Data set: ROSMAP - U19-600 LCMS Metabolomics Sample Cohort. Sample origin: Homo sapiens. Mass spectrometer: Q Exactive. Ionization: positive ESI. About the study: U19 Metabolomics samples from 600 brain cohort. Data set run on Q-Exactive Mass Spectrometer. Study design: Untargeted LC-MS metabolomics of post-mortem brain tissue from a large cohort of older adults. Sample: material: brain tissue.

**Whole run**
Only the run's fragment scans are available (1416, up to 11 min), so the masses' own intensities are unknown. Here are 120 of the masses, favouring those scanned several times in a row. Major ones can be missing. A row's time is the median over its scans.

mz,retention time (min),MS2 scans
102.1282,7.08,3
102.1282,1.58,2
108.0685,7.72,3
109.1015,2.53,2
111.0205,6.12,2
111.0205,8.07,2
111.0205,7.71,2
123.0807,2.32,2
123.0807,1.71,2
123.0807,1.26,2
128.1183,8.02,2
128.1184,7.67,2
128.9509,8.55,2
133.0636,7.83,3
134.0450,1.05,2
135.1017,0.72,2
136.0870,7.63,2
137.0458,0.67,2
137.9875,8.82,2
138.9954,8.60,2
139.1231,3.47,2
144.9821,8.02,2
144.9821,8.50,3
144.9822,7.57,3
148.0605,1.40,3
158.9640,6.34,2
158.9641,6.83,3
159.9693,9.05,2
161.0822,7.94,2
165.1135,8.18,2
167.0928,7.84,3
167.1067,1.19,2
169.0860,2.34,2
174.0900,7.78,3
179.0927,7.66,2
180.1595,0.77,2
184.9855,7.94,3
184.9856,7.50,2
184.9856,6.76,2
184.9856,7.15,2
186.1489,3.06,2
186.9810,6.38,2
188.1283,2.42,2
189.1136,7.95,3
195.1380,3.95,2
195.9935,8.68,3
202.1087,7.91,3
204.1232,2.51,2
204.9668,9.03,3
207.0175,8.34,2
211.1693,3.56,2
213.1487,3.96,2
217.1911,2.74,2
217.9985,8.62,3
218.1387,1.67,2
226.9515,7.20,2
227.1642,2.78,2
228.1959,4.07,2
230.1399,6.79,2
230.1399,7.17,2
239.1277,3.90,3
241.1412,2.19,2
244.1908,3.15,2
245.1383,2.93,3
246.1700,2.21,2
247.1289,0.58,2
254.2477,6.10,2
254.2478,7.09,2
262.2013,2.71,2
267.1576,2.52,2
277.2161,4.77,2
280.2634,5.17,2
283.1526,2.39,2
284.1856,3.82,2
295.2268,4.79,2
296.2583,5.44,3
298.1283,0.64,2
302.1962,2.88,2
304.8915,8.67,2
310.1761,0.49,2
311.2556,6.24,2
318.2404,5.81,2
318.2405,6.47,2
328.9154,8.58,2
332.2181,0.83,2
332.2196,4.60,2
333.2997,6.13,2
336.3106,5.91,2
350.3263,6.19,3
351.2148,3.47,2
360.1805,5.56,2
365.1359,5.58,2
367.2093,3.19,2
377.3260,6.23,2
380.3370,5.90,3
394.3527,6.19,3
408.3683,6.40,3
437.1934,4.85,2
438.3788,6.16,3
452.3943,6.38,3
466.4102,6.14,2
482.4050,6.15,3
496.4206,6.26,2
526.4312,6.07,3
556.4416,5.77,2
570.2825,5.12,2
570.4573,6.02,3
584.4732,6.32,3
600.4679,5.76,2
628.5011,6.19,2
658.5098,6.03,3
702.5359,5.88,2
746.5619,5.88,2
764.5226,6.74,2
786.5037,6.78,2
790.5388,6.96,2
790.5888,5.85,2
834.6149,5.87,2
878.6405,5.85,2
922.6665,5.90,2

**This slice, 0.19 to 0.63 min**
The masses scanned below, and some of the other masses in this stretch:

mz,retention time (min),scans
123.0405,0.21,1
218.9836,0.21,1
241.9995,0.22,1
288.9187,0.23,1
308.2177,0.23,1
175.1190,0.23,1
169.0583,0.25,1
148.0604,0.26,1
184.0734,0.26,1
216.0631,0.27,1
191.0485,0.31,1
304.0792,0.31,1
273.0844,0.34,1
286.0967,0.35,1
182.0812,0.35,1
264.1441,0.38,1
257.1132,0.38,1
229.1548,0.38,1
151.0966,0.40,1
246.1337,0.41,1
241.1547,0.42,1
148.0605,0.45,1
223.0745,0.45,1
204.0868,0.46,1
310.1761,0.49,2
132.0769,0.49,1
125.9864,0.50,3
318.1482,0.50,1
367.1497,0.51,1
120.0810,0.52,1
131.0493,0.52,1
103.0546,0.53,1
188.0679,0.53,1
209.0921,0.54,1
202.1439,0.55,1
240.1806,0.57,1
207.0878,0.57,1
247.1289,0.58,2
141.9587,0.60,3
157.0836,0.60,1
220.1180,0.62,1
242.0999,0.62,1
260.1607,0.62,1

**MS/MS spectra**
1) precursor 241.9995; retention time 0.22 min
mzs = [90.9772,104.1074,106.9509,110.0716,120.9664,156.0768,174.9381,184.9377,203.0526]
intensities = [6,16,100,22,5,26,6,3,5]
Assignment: Reads as inorganic or metal-containing ion. A better scan would help confirm this.

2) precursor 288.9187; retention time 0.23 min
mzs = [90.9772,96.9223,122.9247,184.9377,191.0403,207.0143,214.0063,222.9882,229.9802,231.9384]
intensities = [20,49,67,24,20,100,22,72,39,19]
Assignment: Reads as inorganic or metal-containing ion.

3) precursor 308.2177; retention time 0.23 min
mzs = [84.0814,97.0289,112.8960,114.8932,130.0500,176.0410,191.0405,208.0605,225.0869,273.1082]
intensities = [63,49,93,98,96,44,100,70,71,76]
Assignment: Best ion formula, uncertain: C13H30N3O5+. This spectrum alone may not be enough to confirm it. Some main peaks are unassigned, so the spectrum may be mixed.

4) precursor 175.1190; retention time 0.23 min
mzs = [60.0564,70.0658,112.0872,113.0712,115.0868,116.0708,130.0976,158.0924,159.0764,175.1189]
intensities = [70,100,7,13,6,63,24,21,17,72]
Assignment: [M+H]+ of C6H14N4O2; best candidate, uncertain: Arginine, NC(N)=NCCCC(N)C(=O)O. Likely class: Carboxylic acids and derivatives.
Fragment ions: m/z 70.0658 C4H8N+; m/z 112.0872 C5H10N3+; m/z 113.0712 C5H9N2O+; m/z 115.0868 C5H11N2O+; m/z 116.0708 C5H10NO2+; m/z 130.0976 C5H12N3O+; m/z 158.0924 C6H12N3O2+; m/z 175.1189 precursor
Candidates for C6H14N4O2 [M+H]+, with the chance of each: Arginine, NC(N)=NCCCC(N)C(=O)O 0.69; other 0.31

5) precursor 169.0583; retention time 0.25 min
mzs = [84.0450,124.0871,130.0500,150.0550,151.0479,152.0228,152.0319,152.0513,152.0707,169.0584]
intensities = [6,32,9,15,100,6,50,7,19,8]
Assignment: [M+Na]+ of C5H10N2O3; best candidate, uncertain: Glutamine, NC(=O)CCC(N)C(=O)O.
Fragment ions: m/z 84.0450 C4H6NO+; m/z 130.0500 C5H8NO3+; m/z 151.0479 C5H8N2NaO2+; m/z 152.0319 C5H7NNaO3+; m/z 169.0584 precursor
Candidates for C5H10N2O3 [M+Na]+, with the chance of each: Glutamine, NC(=O)CCC(N)C(=O)O 0.58; other 0.42

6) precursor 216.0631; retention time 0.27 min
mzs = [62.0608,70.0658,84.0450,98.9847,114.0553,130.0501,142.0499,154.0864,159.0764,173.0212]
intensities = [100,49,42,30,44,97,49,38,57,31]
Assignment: [M+H]+ of C5H14NO6P, probably glycerol-3-phosphoethanolamine, NCCOP(=O)(O)OCC(O)CO.
Fragment ions: m/z 62.0608 C2H8NO+; m/z 70.0658 C4H8N+; m/z 84.0450 C4H6NO+; m/z 98.9847 H4O4P+; m/z 114.0553 C5H8NO2+; m/z 130.0501 C5H8NO3+; m/z 173.0212 C3H10O6P+
Candidates for C5H14NO6P [M+H]+, with the chance of each: glycerol-3-phosphoethanolamine, NCCOP(=O)(O)OCC(O)CO 0.88; other 0.12

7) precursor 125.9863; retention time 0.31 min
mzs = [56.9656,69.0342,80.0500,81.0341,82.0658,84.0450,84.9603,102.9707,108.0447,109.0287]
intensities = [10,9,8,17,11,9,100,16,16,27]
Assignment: Probably not a sample metabolite as such: calcium adduct ion, CaC3H4NO2+.

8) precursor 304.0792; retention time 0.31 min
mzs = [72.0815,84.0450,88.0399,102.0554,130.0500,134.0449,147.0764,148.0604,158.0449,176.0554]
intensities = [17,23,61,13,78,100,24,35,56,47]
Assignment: Formula candidates: C10H19KNO7+, score 0.22. Fragments with one fitting formula: 147.0764 C5H11N2O3+, 130.0500 C5H8NO3+, 102.0554 C4H8NO2+, 88.0399 C3H6NO2+, 84.0450 C4H6NO+. Often a marker: 84.0450 (glutamate or glutamine fragment); isomers are possible.

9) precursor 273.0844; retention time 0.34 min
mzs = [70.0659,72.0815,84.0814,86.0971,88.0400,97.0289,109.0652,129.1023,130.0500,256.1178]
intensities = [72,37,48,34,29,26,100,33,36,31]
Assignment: Best ion formula, uncertain: C10H9N8O2+. This spectrum alone may not be enough to confirm it.

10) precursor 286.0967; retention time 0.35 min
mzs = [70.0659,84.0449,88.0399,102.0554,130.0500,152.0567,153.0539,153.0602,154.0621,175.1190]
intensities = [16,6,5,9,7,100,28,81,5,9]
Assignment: Fragments with one fitting formula: 130.0500 C5H8NO3+, 102.0554 C4H8NO2+, 84.0449 C4H6NO+.

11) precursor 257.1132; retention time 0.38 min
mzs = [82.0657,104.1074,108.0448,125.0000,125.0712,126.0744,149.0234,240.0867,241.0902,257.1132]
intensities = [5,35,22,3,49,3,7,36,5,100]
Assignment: [M+H]+ of C11H16N2O5; best candidate, uncertain: 1-(beta-Ribofuranosyl)-1,4-dihydronicotinamide, NC(=O)C1=CN(C2OC(CO)C(O)C2O)C=CC1. Likely class: Organooxygen compounds.
Fragment ions: m/z 82.0657 C5H8N+; m/z 104.1074 C5H14NO+; m/z 108.0448 C6H6NO+; m/z 125.0712 C6H9N2O+; m/z 149.0234 C8H5O3+; m/z 240.0867 C11H14NO5+; m/z 257.1132 precursor
Candidates for C11H16N2O5 [M+H]+, with the chance of each: 1-(beta-Ribofuranosyl)-1,4-dihydronicotinamide, NC(=O)C1=CN(C2OC(CO)C(O)C2O)C=CC1 0.53; O=C(NC1OC(CO)C(O)C1O)C1=CN=CCC1 0.04; other 0.43

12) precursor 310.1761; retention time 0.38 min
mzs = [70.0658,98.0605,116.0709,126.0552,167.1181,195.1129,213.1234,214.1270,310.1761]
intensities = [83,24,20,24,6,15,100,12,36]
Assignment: [M+H]+ of C15H23N3O4; probably Pro-Pro-Pro, O=C(O)C1CCCN1C(=O)C1CCCN1C(=O)C1CCCN1 or a near isomer. Likely class: Polypeptides.
Fragment ions: m/z 70.0658 C4H8N+; m/z 98.0605 C5H8NO+; m/z 116.0709 C5H10NO2+; m/z 126.0552 C6H8NO2+; m/z 167.1181 C9H15N2O+; m/z 195.1129 C10H15N2O2+; m/z 213.1234 C10H17N2O3+; m/z 310.1761 precursor

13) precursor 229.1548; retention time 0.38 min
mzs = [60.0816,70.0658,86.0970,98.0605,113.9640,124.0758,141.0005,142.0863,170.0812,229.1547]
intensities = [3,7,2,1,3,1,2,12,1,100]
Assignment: [M]+ of C11H21N2O3; best candidate, uncertain: Tmap, CC(C(=O)N1CCCC1C(=O)[O-])[N+](C)(C)C. Likely class: Carboxylic acids and derivatives.
Fragment ions: m/z 60.0816 C3H10N+; m/z 70.0658 C4H8N+; m/z 86.0970 C5H12N+; m/z 98.0605 C5H8NO+; m/z 124.0758 C7H10NO+; m/z 142.0863 C7H12NO2+; m/z 170.0812 C8H12NO3+; m/z 229.1547 precursor
Candidates for C11H20N2O3 [M]+, with the chance of each: Tmap, CC(C(=O)N1CCCC1C(=O)[O-])[N+](C)(C)C 0.66; other 0.34

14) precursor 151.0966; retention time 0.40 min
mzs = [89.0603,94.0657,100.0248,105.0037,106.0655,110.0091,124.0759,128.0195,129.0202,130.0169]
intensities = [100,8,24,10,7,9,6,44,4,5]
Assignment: [M+H]+ of C6H14O4, probably Triethylene glycol, OCCOCCOCCO. Likely class: Organooxygen compounds.
Fragment ions: m/z 89.0603 C4H9O2+
Candidates for C6H14O4 [M+H]+, with the chance of each: Triethylene glycol, OCCOCCOCCO 0.77; other 0.23

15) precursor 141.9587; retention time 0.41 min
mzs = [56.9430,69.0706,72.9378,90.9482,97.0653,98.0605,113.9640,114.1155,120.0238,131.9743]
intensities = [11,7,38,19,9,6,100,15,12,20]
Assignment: Reads as inorganic or metal-containing ion.

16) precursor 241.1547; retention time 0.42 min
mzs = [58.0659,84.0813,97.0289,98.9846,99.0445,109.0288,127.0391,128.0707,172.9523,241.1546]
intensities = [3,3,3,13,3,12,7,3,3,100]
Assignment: Best ion formula, uncertain: C12H21N2O3+. This ion alone may not settle the call.
Fragment ions: m/z 58.0659 C3H8N+; m/z 84.0813 C5H10N+; m/z 97.0289 C5H5O2+; m/z 99.0445 C5H7O2+; m/z 109.0288 C6H5O2+; m/z 127.0391 C6H7O3+; m/z 128.0707 C6H10NO2+; m/z 241.1546 precursor

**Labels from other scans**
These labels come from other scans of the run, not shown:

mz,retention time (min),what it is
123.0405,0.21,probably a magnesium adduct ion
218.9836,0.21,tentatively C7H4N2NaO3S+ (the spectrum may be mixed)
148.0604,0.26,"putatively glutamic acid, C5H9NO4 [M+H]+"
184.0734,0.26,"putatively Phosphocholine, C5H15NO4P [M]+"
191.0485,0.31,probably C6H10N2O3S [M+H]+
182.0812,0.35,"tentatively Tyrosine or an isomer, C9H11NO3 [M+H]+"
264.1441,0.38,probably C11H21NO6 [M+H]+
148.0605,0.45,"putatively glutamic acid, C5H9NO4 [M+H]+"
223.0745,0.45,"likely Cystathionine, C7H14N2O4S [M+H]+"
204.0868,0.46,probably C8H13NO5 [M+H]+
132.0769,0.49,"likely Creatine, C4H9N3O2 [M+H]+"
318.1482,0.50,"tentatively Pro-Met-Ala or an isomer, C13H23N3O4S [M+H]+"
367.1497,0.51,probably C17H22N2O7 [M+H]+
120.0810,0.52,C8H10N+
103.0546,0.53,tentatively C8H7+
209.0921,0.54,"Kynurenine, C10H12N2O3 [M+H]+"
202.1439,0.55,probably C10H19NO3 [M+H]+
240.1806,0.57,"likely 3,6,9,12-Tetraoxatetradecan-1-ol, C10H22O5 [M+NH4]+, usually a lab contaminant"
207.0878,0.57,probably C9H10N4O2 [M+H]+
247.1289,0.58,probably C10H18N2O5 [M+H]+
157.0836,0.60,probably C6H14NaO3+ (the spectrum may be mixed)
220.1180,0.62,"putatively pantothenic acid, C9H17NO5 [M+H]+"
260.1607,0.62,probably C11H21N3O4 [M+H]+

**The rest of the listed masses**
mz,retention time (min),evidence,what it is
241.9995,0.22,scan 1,probably an inorganic or metal-containing ion
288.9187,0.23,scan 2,probably an inorganic or metal-containing ion
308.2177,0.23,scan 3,tentatively C13H30N3O5+ (the spectrum may be mixed)
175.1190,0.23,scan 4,"tentatively Arginine, C6H14N4O2 [M+H]+"
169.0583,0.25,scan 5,"tentatively Glutamine, C5H10N2O3 [M+Na]+"
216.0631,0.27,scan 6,"likely glycerol-3-phosphoethanolamine, C5H14NO6P [M+H]+"
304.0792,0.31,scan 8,unknown
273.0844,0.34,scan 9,tentatively C10H9N8O2+
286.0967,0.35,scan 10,unknown
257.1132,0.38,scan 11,"tentatively 1-(beta-Ribofuranosyl)-1,4-dihydronicotinamide, C11H16N2O5 [M+H]+"
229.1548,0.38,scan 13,"tentatively Tmap, C11H21N2O3 [M]+"
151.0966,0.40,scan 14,"likely Triethylene glycol, C6H14O4 [M+H]+, usually a lab contaminant"
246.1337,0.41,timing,probably [M+H-H2O]+ of the molecule that gives 264.1441 (C11H21NO6)
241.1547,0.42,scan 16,tentatively C12H21N2O3+
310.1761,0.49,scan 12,"likely Pro-Pro-Pro or an isomer, C15H23N3O4 [M+H]+"
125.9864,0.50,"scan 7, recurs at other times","probably a calcium adduct ion (perhaps background, or a peak's tail)"
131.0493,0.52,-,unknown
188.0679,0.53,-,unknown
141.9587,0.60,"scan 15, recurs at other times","probably an inorganic or metal-containing ion (perhaps background, or a peak's tail)"
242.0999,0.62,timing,probably [M+Na]+ of the molecule that gives 220.1180 (putatively pantothenic acid)

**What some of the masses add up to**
- At 0.38 min, 2 masses probably come from one molecule, C11H21NO6: 264.1441 [M+H]+ and 246.1337 [M+H-H2O]+.
- At 0.62 min, 2 masses probably come from one molecule, putatively pantothenic acid (C9H17NO5): 220.1180 [M+H]+ and 242.0999 [M+Na]+.